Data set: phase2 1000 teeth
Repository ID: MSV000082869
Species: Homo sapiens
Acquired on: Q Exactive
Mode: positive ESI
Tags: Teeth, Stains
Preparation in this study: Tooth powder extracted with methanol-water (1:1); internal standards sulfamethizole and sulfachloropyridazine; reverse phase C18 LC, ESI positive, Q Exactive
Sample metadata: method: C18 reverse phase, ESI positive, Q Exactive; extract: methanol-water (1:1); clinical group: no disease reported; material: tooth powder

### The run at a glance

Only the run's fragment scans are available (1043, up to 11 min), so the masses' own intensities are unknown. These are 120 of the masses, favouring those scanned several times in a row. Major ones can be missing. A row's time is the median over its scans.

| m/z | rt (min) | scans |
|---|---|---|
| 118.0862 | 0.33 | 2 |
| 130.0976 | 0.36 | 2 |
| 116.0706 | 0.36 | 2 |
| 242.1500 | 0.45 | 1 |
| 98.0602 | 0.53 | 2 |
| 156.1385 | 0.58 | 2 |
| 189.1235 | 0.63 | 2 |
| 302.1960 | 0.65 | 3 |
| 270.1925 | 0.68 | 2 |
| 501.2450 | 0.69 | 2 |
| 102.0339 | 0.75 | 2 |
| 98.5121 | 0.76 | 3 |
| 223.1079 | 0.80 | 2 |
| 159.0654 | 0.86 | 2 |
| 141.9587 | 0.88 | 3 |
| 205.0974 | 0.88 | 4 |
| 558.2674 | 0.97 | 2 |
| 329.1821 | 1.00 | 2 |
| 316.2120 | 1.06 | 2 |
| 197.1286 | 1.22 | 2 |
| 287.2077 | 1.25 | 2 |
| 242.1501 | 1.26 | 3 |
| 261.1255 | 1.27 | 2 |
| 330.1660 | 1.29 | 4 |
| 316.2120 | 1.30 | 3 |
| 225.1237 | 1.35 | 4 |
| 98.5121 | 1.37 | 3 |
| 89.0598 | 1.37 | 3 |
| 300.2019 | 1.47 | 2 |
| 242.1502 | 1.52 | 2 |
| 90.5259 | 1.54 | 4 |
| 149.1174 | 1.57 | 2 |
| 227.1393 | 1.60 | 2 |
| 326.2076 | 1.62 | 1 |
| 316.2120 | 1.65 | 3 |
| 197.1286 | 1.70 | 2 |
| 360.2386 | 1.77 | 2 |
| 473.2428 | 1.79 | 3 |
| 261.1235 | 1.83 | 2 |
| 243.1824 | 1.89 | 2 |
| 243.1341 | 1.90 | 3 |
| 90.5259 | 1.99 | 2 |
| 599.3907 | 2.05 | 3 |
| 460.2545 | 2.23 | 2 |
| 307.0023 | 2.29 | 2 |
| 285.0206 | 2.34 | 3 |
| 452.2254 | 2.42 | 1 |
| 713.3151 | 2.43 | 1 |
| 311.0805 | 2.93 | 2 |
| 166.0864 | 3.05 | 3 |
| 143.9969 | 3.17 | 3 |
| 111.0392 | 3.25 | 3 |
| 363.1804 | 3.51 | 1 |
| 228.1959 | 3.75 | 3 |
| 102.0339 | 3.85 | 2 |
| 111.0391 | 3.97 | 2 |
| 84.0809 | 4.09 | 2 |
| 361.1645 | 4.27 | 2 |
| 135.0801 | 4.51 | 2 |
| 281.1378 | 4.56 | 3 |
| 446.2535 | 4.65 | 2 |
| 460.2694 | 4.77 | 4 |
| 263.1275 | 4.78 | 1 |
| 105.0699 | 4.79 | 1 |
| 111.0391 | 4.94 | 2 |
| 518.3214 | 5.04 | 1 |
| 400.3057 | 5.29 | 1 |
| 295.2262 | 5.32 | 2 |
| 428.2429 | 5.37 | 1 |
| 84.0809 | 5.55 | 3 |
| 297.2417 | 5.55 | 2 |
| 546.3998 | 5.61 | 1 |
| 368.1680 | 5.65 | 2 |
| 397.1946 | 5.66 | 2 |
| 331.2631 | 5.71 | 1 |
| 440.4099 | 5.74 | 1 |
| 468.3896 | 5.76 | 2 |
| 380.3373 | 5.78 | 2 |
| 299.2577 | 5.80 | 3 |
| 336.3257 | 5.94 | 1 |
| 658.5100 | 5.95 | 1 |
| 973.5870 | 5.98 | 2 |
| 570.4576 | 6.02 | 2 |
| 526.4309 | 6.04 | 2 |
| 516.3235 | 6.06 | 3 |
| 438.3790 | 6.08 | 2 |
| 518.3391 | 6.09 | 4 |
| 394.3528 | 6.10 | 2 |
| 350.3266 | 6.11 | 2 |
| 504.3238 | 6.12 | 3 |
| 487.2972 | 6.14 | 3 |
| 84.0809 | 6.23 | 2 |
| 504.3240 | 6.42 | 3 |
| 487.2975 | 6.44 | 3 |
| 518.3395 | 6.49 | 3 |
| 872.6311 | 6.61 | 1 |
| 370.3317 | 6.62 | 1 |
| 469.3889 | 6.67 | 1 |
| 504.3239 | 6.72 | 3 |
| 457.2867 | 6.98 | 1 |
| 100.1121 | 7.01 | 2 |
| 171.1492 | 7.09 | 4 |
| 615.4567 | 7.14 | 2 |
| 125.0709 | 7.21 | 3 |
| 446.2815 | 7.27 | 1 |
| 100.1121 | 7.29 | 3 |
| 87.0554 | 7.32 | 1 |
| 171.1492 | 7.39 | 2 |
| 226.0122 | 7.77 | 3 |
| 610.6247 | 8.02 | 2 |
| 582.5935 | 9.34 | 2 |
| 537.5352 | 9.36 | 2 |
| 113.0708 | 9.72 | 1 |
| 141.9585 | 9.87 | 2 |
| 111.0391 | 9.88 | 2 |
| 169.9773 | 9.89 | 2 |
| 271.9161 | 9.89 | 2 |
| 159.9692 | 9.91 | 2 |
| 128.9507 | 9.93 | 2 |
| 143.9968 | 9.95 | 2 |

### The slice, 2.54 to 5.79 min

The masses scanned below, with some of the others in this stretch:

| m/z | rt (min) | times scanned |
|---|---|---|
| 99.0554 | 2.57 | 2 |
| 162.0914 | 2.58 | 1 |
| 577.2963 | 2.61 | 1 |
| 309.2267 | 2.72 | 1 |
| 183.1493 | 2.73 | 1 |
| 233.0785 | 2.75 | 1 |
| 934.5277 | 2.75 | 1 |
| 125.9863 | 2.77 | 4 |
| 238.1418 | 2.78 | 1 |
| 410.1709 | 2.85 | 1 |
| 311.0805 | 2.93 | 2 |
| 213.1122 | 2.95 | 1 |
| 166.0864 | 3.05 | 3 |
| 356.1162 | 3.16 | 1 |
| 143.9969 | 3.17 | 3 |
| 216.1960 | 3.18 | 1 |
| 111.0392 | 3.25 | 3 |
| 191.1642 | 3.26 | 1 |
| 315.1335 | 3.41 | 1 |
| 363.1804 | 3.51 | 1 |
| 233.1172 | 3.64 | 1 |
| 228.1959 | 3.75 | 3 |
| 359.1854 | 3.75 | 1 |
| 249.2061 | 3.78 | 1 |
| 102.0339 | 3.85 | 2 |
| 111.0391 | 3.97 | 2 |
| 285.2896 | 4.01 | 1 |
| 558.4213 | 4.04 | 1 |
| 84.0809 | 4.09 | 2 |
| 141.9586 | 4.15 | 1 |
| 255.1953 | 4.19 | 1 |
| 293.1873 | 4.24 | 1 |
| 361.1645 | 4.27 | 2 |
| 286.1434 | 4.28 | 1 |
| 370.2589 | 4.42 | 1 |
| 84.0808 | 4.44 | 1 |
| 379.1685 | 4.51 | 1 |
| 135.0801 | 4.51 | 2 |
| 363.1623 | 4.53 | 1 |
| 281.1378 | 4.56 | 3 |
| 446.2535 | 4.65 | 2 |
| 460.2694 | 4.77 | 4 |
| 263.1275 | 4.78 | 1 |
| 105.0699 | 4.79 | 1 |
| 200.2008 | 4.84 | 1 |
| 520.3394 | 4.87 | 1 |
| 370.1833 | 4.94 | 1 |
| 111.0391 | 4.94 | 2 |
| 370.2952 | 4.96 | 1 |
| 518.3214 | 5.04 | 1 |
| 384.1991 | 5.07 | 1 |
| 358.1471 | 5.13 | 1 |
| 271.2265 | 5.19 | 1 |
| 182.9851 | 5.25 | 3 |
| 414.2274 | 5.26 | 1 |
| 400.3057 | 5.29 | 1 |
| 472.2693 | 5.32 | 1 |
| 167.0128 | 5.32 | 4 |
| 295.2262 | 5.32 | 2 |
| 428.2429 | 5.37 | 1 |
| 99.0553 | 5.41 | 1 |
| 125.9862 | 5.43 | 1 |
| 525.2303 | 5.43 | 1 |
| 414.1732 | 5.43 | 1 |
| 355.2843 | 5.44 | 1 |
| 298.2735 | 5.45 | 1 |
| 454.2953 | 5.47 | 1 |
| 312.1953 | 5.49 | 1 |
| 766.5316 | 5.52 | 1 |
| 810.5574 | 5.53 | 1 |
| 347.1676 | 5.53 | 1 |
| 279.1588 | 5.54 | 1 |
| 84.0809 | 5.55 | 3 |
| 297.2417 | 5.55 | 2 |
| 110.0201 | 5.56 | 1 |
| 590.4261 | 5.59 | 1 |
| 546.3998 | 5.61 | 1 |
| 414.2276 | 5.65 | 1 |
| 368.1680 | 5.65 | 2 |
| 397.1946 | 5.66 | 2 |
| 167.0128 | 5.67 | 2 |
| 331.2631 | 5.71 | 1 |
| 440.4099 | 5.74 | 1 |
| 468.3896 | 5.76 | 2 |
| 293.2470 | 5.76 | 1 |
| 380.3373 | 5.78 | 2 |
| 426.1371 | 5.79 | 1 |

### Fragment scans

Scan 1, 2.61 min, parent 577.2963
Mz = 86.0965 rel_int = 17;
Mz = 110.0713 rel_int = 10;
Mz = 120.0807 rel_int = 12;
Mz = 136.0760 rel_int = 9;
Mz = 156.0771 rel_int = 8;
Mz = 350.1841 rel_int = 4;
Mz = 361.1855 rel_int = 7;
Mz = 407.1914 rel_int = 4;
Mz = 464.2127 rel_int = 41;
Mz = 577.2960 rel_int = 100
Best ion formula, uncertain: C25H42N6NaO8+. Another ion of the same compound would help confirm this.
Fragment ions: 86.0965 = C5H12N+; 110.0713 = C5H8N3+; 120.0807 = C8H10N+; 136.0760 = C8H10NO+; 156.0771 = C6H10N3O2+; 577.2960 = precursor

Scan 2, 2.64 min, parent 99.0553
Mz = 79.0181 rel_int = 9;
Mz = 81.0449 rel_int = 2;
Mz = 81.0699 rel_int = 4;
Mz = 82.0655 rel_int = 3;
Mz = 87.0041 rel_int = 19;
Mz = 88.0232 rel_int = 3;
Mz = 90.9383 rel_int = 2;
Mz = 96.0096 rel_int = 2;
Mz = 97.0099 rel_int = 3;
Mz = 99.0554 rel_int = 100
The ion is C4H7N2O+. This scan alone may not settle the call.

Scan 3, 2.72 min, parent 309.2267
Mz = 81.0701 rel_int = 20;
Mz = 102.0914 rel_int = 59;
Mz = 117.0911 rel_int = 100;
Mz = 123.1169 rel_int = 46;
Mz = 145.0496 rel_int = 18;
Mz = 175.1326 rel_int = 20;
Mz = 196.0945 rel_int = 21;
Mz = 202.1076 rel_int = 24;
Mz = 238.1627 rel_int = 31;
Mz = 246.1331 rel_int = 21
Best ion formula, uncertain: C15H33O6+. This scan alone may not settle the call.
Structure candidates for C15H32O6 [M+H]+, most likely first: 0.14 PPG (5), CC(O)COC(C)COC(C)COC(C)COC(C)CO; 0.86 something else
Fragment ions: 81.0701 = C6H9+; 117.0911 = C6H13O2+; 123.1169 = C9H15+; 145.0496 = C6H9O4+; 175.1326 = C9H19O3+

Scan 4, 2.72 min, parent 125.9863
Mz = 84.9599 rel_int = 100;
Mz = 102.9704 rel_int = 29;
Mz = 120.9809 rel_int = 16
Probably not a sample metabolite as such: calcium adduct ion, CaC3H4NO2+.

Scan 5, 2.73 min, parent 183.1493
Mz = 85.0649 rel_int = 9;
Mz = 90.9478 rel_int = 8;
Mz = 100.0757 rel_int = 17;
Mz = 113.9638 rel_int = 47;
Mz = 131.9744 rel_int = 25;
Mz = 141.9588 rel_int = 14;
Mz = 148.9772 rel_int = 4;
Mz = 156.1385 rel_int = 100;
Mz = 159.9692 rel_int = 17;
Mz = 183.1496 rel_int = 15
Likely formula C10H18N2O ([M+H]+, ion C10H19N2O+). This scan alone may not settle the call.
Fragment ions: 85.0649 = C5H9O+; 100.0757 = C5H10NO+; 156.1385 = C9H18NO+; 183.1496 = precursor

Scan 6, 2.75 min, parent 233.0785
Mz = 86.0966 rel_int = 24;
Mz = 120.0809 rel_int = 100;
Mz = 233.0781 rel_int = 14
Small ions: 86.0966 C5H12N+.

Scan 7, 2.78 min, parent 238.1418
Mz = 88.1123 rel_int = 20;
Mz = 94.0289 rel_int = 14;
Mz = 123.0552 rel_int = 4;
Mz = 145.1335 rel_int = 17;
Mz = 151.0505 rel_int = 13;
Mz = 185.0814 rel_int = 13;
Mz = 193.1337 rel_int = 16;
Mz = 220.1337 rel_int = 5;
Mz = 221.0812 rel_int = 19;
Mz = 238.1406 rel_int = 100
The ion is C11H21NNaO3+. Another ion of the same compound would help confirm this.

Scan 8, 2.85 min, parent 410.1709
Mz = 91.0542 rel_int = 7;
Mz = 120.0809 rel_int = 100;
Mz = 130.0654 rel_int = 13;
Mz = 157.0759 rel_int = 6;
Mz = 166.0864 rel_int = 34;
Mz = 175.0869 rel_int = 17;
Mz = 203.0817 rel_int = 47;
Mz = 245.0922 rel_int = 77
Likely formula C22H23N3O5 ([M+H]+, ion C22H24N3O5+). Likely class: Carboxylic acids and derivatives.
Structure candidates for C22H23N3O5 [M+H]+, most likely first: 0.17 O=C(CC1NC(=O)C(Cc2ccccc2)NC1=O)NC(Cc1ccccc1)C(=O)O (in silico); 0.83 something else
Fragment ions: 91.0542 = C7H7+; 120.0809 = C8H10N+; 130.0654 = C9H8N+; 157.0759 = C10H9N2+; 166.0864 = C9H12NO2+; 175.0869 = C10H11N2O+; 203.0817 = C11H11N2O2+; 245.0922 = C13H13N2O3+

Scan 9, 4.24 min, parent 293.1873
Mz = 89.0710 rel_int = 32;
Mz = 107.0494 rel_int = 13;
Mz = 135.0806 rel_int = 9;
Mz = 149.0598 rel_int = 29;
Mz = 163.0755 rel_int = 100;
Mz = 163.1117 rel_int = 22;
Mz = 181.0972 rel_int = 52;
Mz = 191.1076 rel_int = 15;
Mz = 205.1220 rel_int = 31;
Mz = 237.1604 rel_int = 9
Likely formula C16H24N2O3 ([M+H]+, ion C16H25N2O3+). Likely class: Benzene and substituted derivatives.
Fragment ions: 89.0710 = C3H9N2O+; 107.0494 = C7H7O+; 135.0806 = C9H11O+; 149.0598 = C9H9O2+; 163.0755 = C10H11O2+; 163.1117 = C11H15O+; 181.0972 = C9H13N2O2+; 191.1076 = C12H15O2+; 205.1220 = C13H17O2+; 237.1604 = C13H21N2O2+

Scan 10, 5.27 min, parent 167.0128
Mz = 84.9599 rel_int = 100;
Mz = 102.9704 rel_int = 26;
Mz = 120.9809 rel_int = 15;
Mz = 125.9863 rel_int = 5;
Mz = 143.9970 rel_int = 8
Reads as inorganic or metal-containing ion.

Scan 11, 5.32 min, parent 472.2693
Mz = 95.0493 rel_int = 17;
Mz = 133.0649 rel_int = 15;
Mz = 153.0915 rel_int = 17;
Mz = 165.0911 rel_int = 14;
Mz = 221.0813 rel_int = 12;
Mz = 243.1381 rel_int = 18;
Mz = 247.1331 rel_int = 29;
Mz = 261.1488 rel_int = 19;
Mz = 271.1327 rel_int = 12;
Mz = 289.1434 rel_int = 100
Likely formula C27H34O6 ([M+NH4]+, ion C27H38NO6+).
Fragment ions: 95.0493 = C6H7O+; 133.0649 = C9H9O+; 153.0915 = C9H13O2+; 165.0911 = C10H13O2+; 221.0813 = C12H13O4+; 243.1381 = C16H19O2+; 247.1331 = C15H19O3+; 261.1488 = C16H21O3+; 271.1327 = C17H19O3+; 289.1434 = C17H21O4+

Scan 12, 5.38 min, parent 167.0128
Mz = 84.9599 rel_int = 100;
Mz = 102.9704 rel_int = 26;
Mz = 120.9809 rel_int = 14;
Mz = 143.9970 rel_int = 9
Reads as inorganic or metal-containing ion.

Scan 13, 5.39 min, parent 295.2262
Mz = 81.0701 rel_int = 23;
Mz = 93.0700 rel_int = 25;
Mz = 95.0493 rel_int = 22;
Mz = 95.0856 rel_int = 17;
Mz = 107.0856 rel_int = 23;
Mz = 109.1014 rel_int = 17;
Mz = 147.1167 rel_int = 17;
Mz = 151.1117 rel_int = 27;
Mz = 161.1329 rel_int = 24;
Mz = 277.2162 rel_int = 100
A weak lead: FA 18:3;O, C18H30O3, [M+H]+.
Fragment ions: 81.0701 = C6H9+; 93.0700 = C7H9+; 95.0493 = C6H7O+; 95.0856 = C7H11+; 107.0856 = C8H11+; 109.1014 = C8H13+; 147.1167 = C11H15+; 151.1117 = C10H15O+; 161.1329 = C12H17+; 277.2162 = C18H29O2+

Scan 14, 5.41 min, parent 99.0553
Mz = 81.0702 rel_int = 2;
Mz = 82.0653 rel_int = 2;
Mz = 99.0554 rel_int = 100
The ion is C4H7N2O+. This scan alone may not settle the call.

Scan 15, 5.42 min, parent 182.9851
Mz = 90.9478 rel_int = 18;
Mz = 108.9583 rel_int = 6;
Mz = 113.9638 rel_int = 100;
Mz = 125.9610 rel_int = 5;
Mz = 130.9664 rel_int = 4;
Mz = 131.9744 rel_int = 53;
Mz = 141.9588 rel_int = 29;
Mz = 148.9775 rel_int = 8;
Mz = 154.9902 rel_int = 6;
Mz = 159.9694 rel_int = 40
Reads as inorganic or metal-containing ion.

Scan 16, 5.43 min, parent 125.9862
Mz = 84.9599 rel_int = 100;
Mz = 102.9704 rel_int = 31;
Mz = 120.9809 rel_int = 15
Probably not a sample metabolite as such: calcium adduct ion, CaC3H4NO2+.

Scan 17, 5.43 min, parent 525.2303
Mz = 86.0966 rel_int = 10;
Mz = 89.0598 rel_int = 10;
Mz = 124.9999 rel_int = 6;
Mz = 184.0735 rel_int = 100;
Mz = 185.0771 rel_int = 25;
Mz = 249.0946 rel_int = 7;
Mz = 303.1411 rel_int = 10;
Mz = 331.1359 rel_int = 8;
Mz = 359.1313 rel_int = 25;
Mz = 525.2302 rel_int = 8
Small ions: 89.0598 C4H9O2+, 86.0966 C5H12N+.

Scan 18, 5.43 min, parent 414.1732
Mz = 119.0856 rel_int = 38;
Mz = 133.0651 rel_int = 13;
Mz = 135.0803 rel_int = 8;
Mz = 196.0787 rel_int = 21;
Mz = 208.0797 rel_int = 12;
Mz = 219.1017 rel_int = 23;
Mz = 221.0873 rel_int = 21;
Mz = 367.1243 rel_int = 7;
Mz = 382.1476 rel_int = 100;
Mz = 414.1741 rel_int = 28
Likely formula C23H27NO4S ([M+H]+, ion C23H28NO4S+).
Fragment ions: 119.0856 = C9H11+; 133.0651 = C9H9O+; 135.0803 = C9H11O+; 196.0787 = C10H14NOS+; 208.0797 = C11H14NOS+; 219.1017 = C13H15O3+; 221.0873 = C12H15NOS+•; 382.1476 = C22H24NO3S+; 414.1741 = precursor

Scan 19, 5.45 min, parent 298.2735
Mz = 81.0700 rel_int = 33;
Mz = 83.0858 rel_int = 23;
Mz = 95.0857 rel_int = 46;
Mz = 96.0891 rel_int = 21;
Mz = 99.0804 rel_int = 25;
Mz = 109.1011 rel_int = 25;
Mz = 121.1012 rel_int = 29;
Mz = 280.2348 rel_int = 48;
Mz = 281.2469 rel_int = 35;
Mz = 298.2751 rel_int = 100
The ion is C18H36NO2+.
Fragment ions: 81.0700 = C6H9+; 83.0858 = C6H11+; 95.0857 = C7H11+; 99.0804 = C6H11O+; 109.1011 = C8H13+; 121.1012 = C9H13+; 281.2469 = C18H33O2+; 298.2751 = precursor

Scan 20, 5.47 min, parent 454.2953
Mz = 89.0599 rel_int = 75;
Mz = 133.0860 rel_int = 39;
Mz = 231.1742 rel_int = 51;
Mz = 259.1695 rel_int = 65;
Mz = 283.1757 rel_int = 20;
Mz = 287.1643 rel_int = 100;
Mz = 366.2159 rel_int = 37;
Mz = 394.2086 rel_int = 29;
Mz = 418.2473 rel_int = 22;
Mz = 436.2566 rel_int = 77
Likely formula C28H36O4 ([M+NH4]+, ion C28H40NO4+).
Fragment ions: 231.1742 = C16H23O+; 259.1695 = C17H23O2+; 287.1643 = C18H23O3+

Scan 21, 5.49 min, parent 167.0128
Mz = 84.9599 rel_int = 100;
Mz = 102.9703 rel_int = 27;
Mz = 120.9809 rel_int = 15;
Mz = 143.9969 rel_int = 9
Reads as inorganic or metal-containing ion.

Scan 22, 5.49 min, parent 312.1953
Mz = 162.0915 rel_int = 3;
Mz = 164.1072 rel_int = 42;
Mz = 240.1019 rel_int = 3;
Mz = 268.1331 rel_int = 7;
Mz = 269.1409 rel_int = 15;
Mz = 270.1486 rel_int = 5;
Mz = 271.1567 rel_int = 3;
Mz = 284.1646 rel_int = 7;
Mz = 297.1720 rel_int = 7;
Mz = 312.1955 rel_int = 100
[M+H]+ of C20H25NO2; a weak lead is CC1=CC(=O)C(C(C)C)=CC1=Nc1cc(C(C)C)c(O)cc1C or something close to it.
Structure candidates for C20H25NO2 [M+H]+, most likely first: 0.41 CC1=CC(=O)C(C(C)C)=CC1=Nc1cc(C(C)C)c(O)cc1C; 0.59 something else
Fragment ions: 162.0915 = C10H12NO+; 164.1072 = C10H14NO+; 240.1019 = C15H14NO2+; 268.1331 = C17H18NO2+; 269.1409 = C17H19NO2+•; 270.1486 = C17H20NO2+; 284.1646 = C18H22NO2+; 297.1720 = C19H23NO2+•; 312.1955 = precursor

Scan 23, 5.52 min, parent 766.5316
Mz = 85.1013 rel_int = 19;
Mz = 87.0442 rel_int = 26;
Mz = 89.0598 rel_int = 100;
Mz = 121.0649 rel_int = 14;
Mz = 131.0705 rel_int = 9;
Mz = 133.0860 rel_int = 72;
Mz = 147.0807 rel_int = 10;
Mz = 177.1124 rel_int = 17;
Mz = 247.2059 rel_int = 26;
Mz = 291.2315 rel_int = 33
[M+NH4]+ of C39H72O13; a weak lead is CCCCCCCCCc1ccc(OCCOCCOCCOCCOCCOCCOCCOCCOCCOCCOCCOCCO)cc1 or something close to it.
Structure candidates for C39H72O13 [M+NH4]+, most likely first: 0.33 CCCCCCCCCc1ccc(OCCOCCOCCOCCOCCOCCOCCOCCOCCOCCOCCOCCO)cc1; 0.04 CCCCCCC(C)(C)c1ccc(OCCOCCOCCOCCOCCOCCOCCOCCOCCOCCOCCOCCO)cc1; 0.63 something else
Fragment ions: 85.1013 = C6H13+; 87.0442 = C4H7O2+; 89.0598 = C4H9O2+; 121.0649 = C8H9O+; 131.0705 = C6H11O3+; 133.0860 = C6H13O3+; 147.0807 = C10H11O+; 177.1124 = C8H17O4+; 247.2059 = C17H27O+; 291.2315 = C19H31O2+

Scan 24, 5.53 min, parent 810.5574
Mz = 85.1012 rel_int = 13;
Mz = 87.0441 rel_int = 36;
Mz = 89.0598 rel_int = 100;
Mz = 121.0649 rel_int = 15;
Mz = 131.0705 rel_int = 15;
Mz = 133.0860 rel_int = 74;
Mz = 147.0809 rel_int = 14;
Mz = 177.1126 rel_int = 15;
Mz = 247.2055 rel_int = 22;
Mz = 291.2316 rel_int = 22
[M+NH4]+ of C41H76O14; a weak lead is CCCCCCCCCc1ccc(OCCOCCOCCOCCOCCOCCOCCOCCOCCOCCOCCOCCOCCO)cc1 or something close to it.
Structure candidates for C41H76O14 [M+NH4]+, most likely first: 0.23 CCCCCCCCCc1ccc(OCCOCCOCCOCCOCCOCCOCCOCCOCCOCCOCCOCCOCCO)cc1; 0.05 CCCCCCC(C)(C)c1ccc(OCCOCCOCCOCCOCCOCCOCCOCCOCCOCCOCCOCCOCCO)cc1; 0.05 CCC(C)CCC(CC)c1ccc(OCCOCCOCCOCCOCCOCCOCCOCCOCCOCCOCCOCCOCCO)cc1; 0.03 CCCCCC(C)(CC)c1ccc(OCCOCCOCCOCCOCCOCCOCCOCCOCCOCCOCCOCCOCCO)cc1; 0.64 something else
Fragment ions: 85.1012 = C6H13+; 87.0441 = C4H7O2+; 89.0598 = C4H9O2+; 121.0649 = C8H9O+; 131.0705 = C6H11O3+; 133.0860 = C6H13O3+; 147.0809 = C10H11O+; 177.1126 = C8H17O4+; 247.2055 = C17H27O+; 291.2316 = C19H31O2+

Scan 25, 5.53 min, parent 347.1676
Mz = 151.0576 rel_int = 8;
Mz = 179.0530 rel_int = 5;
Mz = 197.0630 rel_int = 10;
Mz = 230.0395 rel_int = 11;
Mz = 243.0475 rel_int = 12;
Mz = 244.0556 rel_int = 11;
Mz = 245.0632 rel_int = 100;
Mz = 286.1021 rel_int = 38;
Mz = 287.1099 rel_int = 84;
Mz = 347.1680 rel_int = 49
Candidate ion formulas, none certain: C20H27O3S+ 0.36.

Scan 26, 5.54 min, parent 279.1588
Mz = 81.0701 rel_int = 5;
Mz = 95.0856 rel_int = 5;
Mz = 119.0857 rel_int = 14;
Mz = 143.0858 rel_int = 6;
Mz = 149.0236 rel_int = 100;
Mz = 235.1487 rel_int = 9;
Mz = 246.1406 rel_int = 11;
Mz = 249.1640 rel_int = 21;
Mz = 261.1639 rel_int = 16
[M+H]+ of C16H22O4; a weak lead is Dibutyl phthalate, CCCCOC(=O)c1ccccc1C(=O)OCCCC or something close to it. Likely class: Benzene and substituted derivatives.
Structure candidates for C16H22O4 [M+H]+, most likely first: 0.21 Dibutyl phthalate, CCCCOC(=O)c1ccccc1C(=O)OCCCC; 0.79 something else
Fragment ions: 81.0701 = C6H9+; 95.0856 = C7H11+; 119.0857 = C9H11+; 143.0858 = C11H11+; 149.0236 = C8H5O3+

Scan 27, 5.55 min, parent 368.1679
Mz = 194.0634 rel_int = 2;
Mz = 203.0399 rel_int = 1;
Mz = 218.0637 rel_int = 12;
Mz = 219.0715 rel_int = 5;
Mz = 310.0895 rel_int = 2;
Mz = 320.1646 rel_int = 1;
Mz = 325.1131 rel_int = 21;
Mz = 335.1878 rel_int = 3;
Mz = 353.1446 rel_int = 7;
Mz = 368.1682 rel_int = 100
Likely formula C22H25NO2S ([M+H]+, ion C22H26NO2S+).
Fragment ions: 194.0634 = C10H12NOS+; 218.0637 = C12H12NOS+; 219.0715 = C12H13NOS+•; 310.0895 = C18H16NO2S+; 320.1646 = C21H22NO2+; 325.1131 = C19H19NO2S+•; 335.1878 = C22H25NO2+•; 353.1446 = C21H23NO2S+•; 368.1682 = precursor

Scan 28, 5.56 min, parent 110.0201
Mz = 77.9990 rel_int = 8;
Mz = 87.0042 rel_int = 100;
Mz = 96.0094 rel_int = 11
Reads as inorganic or metal-containing ion.

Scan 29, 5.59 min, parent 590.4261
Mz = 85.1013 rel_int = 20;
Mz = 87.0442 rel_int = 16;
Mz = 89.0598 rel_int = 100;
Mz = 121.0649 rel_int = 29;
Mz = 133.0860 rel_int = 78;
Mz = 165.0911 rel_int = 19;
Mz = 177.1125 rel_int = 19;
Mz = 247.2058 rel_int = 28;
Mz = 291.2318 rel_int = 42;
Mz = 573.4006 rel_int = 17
[M+NH4]+ of C31H56O9; a weak lead is CCCCCCCCCc1ccc(OCCOCCOCCOCCOCCOCCOCCOCCO)cc1 or something close to it. Likely class: Phenol ethers.
Structure candidates for C31H56O9 [M+NH4]+, most likely first: 0.30 CCCCCCCCCc1ccc(OCCOCCOCCOCCOCCOCCOCCOCCO)cc1; 0.20 CCCCCCC(C)(C)c1ccc(OCCOCCOCCOCCOCCOCCOCCOCCO)cc1; 0.50 something else
Fragment ions: 85.1013 = C6H13+; 87.0442 = C4H7O2+; 121.0649 = C8H9O+; 165.0911 = C10H13O2+; 247.2058 = C17H27O+; 291.2318 = C19H31O2+; 573.4006 = C31H57O9+

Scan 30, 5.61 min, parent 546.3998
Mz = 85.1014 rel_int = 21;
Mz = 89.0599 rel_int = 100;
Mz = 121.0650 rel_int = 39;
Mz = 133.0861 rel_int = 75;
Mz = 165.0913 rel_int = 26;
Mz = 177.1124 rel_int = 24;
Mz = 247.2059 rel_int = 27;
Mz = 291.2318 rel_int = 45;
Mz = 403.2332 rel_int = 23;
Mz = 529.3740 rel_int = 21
[M+NH4]+ of C29H52O8; a weak lead is CCCCCCCCCc1ccc(OCCOCCOCCOCCOCCOCCOCCO)cc1 or something close to it. Likely class: Benzene and substituted derivatives.
Structure candidates for C29H52O8 [M+NH4]+, most likely first: 0.22 CCCCCCCCCc1ccc(OCCOCCOCCOCCOCCOCCOCCO)cc1; 0.18 CCCCCCC(C)(C)c1ccc(OCCOCCOCCOCCOCCOCCOCCO)cc1; 0.60 something else
Fragment ions: 85.1014 = C6H13+; 121.0650 = C8H9O+; 165.0913 = C10H13O2+; 247.2059 = C17H27O+; 291.2318 = C19H31O2+; 403.2332 = C20H35O8+; 529.3740 = C29H53O8+

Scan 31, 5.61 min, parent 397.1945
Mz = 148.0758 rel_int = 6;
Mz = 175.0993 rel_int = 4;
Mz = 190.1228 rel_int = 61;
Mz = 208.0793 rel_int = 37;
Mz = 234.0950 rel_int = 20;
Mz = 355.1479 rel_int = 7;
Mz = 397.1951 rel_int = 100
Best ion formula, uncertain: C23H29N2O2S+. This scan alone may not settle the call.
Structure candidates for C23H28N2O2S [M+H]+, most likely first: 0.17 Cc1cccc(C)c1NC(=O)CCCSCC(=O)Nc1ccc2c(c1)CCC2; 0.83 something else
Fragment ions: 148.0758 = C9H10NO+; 190.1228 = C12H16NO+; 208.0793 = C11H14NOS+; 234.0950 = C13H16NOS+; 355.1479 = C20H23N2O2S+; 397.1951 = precursor

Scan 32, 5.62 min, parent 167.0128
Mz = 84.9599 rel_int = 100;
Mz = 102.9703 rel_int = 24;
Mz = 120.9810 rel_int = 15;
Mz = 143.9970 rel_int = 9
Reads as inorganic or metal-containing ion.

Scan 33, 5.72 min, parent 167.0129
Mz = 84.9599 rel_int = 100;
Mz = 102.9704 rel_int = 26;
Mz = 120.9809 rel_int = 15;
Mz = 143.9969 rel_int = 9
Reads as inorganic or metal-containing ion.

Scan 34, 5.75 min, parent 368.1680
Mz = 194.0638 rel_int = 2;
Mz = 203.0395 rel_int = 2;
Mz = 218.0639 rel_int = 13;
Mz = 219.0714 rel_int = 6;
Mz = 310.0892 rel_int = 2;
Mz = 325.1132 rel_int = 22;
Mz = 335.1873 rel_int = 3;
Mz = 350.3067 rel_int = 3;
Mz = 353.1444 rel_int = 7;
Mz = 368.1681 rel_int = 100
Likely formula C22H25NO2S ([M+H]+, ion C22H26NO2S+).
Fragment ions: 194.0638 = C10H12NOS+; 218.0639 = C12H12NOS+; 219.0714 = C12H13NOS+•; 310.0892 = C18H16NO2S+; 325.1132 = C19H19NO2S+•; 335.1873 = C22H25NO2+•; 353.1444 = C21H23NO2S+•; 368.1681 = precursor

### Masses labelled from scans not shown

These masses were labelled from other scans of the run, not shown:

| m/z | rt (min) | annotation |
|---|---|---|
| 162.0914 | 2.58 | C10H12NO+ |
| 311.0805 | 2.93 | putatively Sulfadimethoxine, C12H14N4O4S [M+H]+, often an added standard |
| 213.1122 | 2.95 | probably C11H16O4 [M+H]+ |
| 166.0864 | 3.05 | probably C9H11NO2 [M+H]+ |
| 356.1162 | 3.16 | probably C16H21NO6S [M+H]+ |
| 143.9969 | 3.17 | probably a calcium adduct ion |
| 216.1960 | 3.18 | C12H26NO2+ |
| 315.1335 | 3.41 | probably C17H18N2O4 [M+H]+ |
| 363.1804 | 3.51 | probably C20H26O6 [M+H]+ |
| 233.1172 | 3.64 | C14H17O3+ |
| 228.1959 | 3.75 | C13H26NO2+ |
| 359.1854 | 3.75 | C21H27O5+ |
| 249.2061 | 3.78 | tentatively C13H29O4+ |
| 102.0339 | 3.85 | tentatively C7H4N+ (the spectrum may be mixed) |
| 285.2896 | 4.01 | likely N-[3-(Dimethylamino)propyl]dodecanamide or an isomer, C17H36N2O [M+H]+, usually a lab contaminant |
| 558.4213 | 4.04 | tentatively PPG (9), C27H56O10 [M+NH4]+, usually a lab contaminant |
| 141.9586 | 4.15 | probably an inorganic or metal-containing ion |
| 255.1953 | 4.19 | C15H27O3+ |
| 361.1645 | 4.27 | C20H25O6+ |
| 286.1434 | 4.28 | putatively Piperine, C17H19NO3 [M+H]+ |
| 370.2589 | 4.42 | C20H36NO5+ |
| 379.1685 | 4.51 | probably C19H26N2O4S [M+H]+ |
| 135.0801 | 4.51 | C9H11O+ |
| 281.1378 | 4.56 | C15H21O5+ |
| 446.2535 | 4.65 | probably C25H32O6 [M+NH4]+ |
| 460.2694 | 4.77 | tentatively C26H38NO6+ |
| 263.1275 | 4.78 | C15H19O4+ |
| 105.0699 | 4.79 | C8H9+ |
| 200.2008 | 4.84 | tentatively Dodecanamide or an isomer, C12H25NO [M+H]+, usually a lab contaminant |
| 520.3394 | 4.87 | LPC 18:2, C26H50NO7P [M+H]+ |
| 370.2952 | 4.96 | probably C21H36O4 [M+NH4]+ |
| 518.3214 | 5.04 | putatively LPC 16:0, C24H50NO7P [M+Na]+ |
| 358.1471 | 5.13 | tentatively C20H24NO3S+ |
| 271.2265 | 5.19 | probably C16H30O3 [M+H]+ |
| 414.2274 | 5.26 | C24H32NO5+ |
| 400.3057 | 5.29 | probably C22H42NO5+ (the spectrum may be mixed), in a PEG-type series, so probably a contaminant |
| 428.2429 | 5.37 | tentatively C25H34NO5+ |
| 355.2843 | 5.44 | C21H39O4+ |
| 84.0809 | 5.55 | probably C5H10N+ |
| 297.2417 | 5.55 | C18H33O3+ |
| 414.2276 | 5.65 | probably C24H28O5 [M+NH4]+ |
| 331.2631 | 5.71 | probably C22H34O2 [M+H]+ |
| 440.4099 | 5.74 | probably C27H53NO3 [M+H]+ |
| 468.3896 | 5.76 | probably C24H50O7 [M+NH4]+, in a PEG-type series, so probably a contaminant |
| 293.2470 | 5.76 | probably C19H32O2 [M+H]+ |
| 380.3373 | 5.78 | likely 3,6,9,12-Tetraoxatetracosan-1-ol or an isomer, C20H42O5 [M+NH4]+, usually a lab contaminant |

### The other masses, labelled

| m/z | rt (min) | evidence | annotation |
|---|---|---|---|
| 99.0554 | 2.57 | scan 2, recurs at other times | probably C4H7N2O+ (perhaps background, or a peak's tail) |
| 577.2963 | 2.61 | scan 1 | tentatively C25H42N6NaO8+ |
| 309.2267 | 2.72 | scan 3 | tentatively C15H33O6+ |
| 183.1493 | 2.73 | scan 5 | probably C10H18N2O [M+H]+ |
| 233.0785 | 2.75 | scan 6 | unknown |
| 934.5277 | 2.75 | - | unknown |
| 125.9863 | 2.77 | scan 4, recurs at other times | probably a calcium adduct ion (perhaps background, or a peak's tail) |
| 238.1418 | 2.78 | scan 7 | probably C11H21NNaO3+ |
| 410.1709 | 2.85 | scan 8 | probably C22H23N3O5 [M+H]+ |
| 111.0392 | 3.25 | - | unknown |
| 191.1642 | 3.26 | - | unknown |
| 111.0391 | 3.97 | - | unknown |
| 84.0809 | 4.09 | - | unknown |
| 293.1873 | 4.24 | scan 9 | probably C16H24N2O3 [M+H]+ |
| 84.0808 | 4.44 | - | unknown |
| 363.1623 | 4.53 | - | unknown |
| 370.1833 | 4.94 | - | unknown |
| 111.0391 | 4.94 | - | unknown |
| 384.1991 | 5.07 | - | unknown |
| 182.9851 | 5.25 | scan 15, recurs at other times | probably an inorganic or metal-containing ion (perhaps background, or a peak's tail) |
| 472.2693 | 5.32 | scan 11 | probably C27H34O6 [M+NH4]+ |
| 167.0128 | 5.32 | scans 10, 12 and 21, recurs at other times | probably an inorganic or metal-containing ion (perhaps background, or a peak's tail) |
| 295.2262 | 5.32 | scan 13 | tentatively FA 18:3;O, C18H30O3 [M+H]+ |
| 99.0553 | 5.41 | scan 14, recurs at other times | probably C4H7N2O+ (perhaps background, or a peak's tail) |
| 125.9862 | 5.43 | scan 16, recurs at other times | probably a calcium adduct ion (perhaps background, or a peak's tail) |
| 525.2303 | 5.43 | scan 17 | unknown |
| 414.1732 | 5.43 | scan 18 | probably C23H27NO4S [M+H]+ |
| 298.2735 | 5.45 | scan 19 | C18H36NO2+ |
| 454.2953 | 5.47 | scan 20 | probably C28H36O4 [M+NH4]+ |
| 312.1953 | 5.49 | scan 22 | tentatively CC1=CC(=O)C(C(C)C)=CC1=Nc1cc(C(C)C)c(O)cc1C or an isomer, C20H25NO2 [M+H]+ |
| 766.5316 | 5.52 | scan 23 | tentatively CCCCCCCCCc1ccc(OCCOCCOCCOCCOCCOCCOCCOCCOCCOCCOCCOCCO)cc1 or an isomer, C39H72O13 [M+NH4]+, usually a lab contaminant |
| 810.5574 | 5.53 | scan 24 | tentatively CCCCCCCCCc1ccc(OCCOCCOCCOCCOCCOCCOCCOCCOCCOCCOCCOCCOCCO)cc1 or an isomer, C41H76O14 [M+NH4]+, usually a lab contaminant |
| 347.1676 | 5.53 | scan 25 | unknown |
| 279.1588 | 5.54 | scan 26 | tentatively Dibutyl phthalate or an isomer, C16H22O4 [M+H]+, usually a lab contaminant |
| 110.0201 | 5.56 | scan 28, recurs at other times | probably an inorganic or metal-containing ion (perhaps background, or a peak's tail) |
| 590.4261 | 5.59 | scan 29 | tentatively CCCCCCCCCc1ccc(OCCOCCOCCOCCOCCOCCOCCOCCO)cc1 or an isomer, C31H56O9 [M+NH4]+, usually a lab contaminant |
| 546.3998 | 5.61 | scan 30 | tentatively CCCCCCCCCc1ccc(OCCOCCOCCOCCOCCOCCOCCO)cc1 or an isomer, C29H52O8 [M+NH4]+, usually a lab contaminant |
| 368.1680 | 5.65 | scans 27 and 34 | probably C22H25NO2S [M+H]+ |
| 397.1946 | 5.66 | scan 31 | tentatively C23H29N2O2S+ |
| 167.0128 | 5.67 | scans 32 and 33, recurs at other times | probably an inorganic or metal-containing ion (perhaps background, or a peak's tail) |
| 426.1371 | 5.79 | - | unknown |